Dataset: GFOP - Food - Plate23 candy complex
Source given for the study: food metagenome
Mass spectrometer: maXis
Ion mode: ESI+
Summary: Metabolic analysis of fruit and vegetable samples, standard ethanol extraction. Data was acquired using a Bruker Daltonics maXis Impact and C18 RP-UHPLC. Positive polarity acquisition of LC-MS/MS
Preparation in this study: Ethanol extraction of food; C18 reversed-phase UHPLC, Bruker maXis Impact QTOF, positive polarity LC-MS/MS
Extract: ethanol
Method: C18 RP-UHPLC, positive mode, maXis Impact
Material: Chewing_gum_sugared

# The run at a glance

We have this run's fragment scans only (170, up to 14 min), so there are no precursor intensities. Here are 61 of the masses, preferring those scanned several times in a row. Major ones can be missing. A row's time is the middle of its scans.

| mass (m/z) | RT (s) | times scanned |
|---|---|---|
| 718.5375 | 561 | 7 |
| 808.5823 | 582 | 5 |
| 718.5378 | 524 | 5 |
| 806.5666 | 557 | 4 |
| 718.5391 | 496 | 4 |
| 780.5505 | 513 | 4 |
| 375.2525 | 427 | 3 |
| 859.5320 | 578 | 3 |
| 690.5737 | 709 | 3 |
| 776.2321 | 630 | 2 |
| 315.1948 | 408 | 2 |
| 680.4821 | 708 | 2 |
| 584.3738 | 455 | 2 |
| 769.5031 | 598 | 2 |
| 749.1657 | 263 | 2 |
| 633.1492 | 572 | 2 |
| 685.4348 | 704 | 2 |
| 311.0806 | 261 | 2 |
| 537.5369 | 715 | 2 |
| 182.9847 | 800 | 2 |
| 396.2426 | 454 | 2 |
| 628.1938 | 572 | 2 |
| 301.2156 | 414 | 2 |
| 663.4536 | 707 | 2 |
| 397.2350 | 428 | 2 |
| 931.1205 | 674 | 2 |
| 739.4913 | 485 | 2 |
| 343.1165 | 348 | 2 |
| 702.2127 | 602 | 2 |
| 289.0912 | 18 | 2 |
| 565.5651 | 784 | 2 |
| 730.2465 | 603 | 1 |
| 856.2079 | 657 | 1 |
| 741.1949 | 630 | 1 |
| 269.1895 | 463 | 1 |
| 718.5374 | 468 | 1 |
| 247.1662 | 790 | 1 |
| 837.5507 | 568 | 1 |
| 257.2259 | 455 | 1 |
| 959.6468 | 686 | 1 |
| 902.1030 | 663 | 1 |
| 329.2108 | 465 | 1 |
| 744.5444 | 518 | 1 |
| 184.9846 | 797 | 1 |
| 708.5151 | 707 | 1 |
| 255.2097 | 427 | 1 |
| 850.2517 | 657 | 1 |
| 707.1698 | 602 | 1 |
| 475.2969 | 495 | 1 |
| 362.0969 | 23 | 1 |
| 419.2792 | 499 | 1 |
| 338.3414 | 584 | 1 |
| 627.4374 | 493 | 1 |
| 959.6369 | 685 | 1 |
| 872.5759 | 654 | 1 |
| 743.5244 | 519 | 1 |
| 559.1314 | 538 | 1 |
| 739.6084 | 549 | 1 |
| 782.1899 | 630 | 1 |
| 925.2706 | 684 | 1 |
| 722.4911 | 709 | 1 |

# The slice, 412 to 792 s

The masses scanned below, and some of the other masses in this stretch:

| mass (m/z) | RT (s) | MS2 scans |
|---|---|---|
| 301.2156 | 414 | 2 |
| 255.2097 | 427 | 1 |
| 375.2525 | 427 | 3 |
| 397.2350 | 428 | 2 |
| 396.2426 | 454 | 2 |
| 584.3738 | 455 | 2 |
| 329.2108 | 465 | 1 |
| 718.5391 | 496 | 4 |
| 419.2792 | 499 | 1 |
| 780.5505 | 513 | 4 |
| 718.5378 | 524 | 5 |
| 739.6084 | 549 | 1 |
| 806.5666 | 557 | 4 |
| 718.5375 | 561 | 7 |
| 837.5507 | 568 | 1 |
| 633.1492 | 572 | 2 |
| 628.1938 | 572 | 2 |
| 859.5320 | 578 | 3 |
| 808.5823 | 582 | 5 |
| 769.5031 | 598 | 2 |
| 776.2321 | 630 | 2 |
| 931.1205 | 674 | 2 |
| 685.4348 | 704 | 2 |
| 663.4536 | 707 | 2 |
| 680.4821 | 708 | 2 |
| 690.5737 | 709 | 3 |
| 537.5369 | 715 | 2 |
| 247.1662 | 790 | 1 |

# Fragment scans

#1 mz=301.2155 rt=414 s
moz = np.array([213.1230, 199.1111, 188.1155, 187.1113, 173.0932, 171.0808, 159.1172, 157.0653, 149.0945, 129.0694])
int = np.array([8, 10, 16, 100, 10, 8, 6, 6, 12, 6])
C20H29O2+; most likely C20H28O2 as [M+H]+. No structure assigned. Likely class: Prenol lipids.
Chance of each structure for C20H28O2 [M+H]+:
  0.24 7-oxodehydroabietinol, CC(C)c1ccc2c(c1)C(=O)CC1C(C)(CO)CCCC21C
  0.76 not listed
Peaks:
  m/z 129.0694 C10H9+
  m/z 149.0945 C10H13O+
  m/z 187.1113 C13H15O+
  m/z 199.1111 C14H15O+

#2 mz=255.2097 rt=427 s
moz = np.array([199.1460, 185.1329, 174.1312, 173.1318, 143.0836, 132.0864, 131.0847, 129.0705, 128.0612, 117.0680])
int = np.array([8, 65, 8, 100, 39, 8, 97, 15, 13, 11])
Tentative composition C19H27+. This spectrum alone may not be enough to confirm it.
Peaks:
  m/z 128.0612 C10H8+•
  m/z 131.0847 C10H11+
  m/z 173.1318 C13H17+ (C6H10 lost)
  m/z 199.1460 C15H19+ (C4H8 lost)

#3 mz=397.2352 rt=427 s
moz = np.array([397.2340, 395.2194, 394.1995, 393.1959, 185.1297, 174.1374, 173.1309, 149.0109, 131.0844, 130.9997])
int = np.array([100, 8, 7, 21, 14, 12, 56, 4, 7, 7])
C23H34NaO4+; most likely C23H34O4 as [M+Na]+. No structure assigned.
Chance of each structure for C23H34O4 [M+Na]+:
  0.23 Calcitroate, C=C1C(=CC=C2CCCC3(C)C2CCC3C(C)CC(=O)O)CC(O)CC1O
  0.09 Digitoxigenin, CC12CCC(O)CC1CCC1C2CCC2(C)C(C3=CC(=O)OC3)CCC12O
  0.05 CC1(C2CC=C3C4CC(O)C56CC5CCC6(C)C4CC(O)C32C)OCCO1
  0.63 not listed
Peaks:
  m/z 131.0844 C10H11+
  m/z 173.1309 C13H17+
  m/z 397.2340 precursor

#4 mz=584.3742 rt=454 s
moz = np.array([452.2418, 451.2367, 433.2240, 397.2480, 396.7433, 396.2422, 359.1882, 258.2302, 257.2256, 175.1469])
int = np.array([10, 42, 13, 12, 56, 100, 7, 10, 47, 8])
No confident match or formula.

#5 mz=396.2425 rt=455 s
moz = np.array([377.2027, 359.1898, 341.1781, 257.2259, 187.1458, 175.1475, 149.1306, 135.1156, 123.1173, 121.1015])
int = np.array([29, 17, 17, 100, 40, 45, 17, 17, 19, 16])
Fragments with one fitting formula: 135.1156 C10H15+, 121.1015 C9H13+.

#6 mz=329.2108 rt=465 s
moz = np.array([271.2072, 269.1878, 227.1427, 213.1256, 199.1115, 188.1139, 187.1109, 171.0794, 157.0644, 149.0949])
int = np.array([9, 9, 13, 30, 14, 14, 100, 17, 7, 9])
[M+H]+ of C21H28O3; best candidate, uncertain: methyl 7-oxodehydroabietate, COC(=O)C1(C)CCCC2(C)c3ccc(C(C)C)cc3C(=O)CC12. Likely class: Prenol lipids.
Chance of each structure for C21H28O3 [M+H]+:
  0.53 methyl 7-oxodehydroabietate, COC(=O)C1(C)CCCC2(C)c3ccc(C(C)C)cc3C(=O)CC12
  0.04 Cc1c(C(C)C)ccc2c1C(=O)CC1C(C)(C(=O)O)CCCC21C
  0.43 not listed
Peaks:
  m/z 149.0949 C10H13O+
  m/z 157.0644 C11H9O+
  m/z 171.0794 C12H11O+
  m/z 187.1109 C13H15O+
  m/z 199.1115 C14H15O+
  m/z 213.1256 C15H17O+
  m/z 227.1427 C16H19O+
  m/z 269.1878 C19H25O+ (C2H4O2 lost)

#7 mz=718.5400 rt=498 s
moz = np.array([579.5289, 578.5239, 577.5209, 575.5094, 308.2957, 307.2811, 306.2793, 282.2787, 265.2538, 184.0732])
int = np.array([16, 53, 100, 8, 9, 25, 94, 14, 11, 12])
The ion is C39H77NO8P+. Likely class: Glycerophospholipids.
Peaks:
  m/z 184.0732 C5H15NO4P+
  m/z 282.2787 C18H36NO+
  m/z 306.2793 C20H36NO+
  m/z 578.5239 C33H73NO4P+

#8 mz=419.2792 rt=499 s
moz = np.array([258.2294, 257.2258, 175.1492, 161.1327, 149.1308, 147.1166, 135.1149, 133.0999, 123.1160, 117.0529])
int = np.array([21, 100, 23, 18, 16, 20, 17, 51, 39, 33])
C25H39O5+; most likely C25H38O5 as [M+H]+. No structure assigned. Likely class: Prenol lipids.
Peaks:
  m/z 123.1160 C9H15+
  m/z 133.0999 C10H13+
  m/z 147.1166 C11H15+
  m/z 149.1308 C11H17+
  m/z 257.2258 C19H29+

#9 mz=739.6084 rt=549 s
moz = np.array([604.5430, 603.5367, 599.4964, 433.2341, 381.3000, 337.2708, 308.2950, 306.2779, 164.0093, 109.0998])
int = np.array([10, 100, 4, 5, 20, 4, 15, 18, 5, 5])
Tentative composition C42H84NaO8+. A better scan would help confirm this.

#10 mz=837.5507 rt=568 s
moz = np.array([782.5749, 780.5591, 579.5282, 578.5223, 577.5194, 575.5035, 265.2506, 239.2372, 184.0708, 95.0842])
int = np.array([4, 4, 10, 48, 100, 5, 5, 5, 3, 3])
The ion is C43H82O13P+.

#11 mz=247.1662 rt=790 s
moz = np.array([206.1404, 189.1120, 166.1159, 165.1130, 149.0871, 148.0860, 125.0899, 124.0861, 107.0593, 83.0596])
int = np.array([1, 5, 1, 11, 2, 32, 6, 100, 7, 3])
Tentative composition C12H19N6+.
Peaks:
  m/z 107.0593 C6H7N2+
  m/z 124.0861 C6H10N3+
  m/z 148.0860 C8H10N3+ (C4H9N3 lost)
  m/z 165.1130 C8H13N4+ (C4H6N2 lost)
  m/z 189.1120 C10H13N4+ (C2H6N2 lost)

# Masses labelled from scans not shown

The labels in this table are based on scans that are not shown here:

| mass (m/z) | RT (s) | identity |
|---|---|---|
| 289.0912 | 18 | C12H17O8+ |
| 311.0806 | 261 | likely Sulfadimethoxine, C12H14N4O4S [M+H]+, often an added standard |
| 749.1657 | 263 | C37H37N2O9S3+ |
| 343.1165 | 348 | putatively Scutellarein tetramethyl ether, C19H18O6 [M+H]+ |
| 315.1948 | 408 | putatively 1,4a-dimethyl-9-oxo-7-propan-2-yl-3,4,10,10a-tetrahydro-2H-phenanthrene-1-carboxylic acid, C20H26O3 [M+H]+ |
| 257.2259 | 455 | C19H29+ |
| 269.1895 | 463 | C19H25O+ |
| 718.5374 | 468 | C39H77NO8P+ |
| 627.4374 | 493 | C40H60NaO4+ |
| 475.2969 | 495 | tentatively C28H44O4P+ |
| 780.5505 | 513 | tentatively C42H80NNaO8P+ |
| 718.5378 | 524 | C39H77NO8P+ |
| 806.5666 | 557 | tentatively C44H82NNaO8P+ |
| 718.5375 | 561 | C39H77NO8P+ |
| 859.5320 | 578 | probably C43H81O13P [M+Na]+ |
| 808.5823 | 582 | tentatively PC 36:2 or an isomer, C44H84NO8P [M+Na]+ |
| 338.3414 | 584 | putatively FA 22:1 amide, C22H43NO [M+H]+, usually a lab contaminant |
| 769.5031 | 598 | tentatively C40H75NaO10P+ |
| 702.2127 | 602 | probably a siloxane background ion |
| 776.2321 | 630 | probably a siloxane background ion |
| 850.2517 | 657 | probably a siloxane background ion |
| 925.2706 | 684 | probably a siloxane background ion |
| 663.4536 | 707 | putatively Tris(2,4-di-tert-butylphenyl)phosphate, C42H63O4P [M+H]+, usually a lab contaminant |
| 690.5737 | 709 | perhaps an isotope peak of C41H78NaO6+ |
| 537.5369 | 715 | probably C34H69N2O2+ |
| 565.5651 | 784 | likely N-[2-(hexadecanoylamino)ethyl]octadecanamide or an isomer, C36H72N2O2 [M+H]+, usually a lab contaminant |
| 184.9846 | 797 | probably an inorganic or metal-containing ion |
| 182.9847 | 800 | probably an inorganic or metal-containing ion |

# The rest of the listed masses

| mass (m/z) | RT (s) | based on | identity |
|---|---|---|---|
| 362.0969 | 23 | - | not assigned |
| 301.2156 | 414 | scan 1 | probably C20H28O2 [M+H]+ |
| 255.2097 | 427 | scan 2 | tentatively C19H27+ |
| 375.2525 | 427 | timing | probably [M+H]+ of the molecule that gives 397.2350 (C23H34O4) |
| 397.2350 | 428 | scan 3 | probably C23H34O4 [M+Na]+ |
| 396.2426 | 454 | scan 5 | not assigned |
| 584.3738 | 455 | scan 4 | not assigned |
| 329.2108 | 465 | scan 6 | tentatively methyl 7-oxodehydroabietate, C21H28O3 [M+H]+ |
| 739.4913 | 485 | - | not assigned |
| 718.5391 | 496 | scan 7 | C39H77NO8P+ |
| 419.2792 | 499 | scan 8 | probably C25H38O5 [M+H]+ |
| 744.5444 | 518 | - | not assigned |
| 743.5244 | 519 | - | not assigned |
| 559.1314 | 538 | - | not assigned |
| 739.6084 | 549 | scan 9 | tentatively C42H84NaO8+ |
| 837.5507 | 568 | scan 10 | probably C43H82O13P+ |
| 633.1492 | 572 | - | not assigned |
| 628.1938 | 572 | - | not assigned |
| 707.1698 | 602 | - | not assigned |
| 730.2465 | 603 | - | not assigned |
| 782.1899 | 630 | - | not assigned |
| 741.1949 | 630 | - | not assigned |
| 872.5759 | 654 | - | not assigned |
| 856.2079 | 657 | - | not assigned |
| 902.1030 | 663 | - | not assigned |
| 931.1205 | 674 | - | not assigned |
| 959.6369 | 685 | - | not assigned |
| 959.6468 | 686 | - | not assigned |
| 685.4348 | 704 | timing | probably [M+Na]+ of the molecule that gives 663.4536 (putatively Tris(2,4-di-tert-butylphenyl)phosphate), usually a lab contaminant |
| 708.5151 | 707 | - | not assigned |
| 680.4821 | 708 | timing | probably [M+NH4]+ of the molecule that gives 663.4536 (putatively Tris(2,4-di-tert-butylphenyl)phosphate), usually a lab contaminant |
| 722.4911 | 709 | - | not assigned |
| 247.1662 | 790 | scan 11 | tentatively C12H19N6+ |

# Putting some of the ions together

- At 428 s, 2 masses probably come from one molecule, C23H34O4: 397.2350 [M+Na]+ and 375.2525 [M+H]+.
- At 707 s, 3 masses probably come from one molecule, putatively Tris(2,4-di-tert-butylphenyl)phosphate (C42H63O4P), usually a lab contaminant: 663.4536 [M+H]+, 685.4348 [M+Na]+ and 680.4821 [M+NH4]+.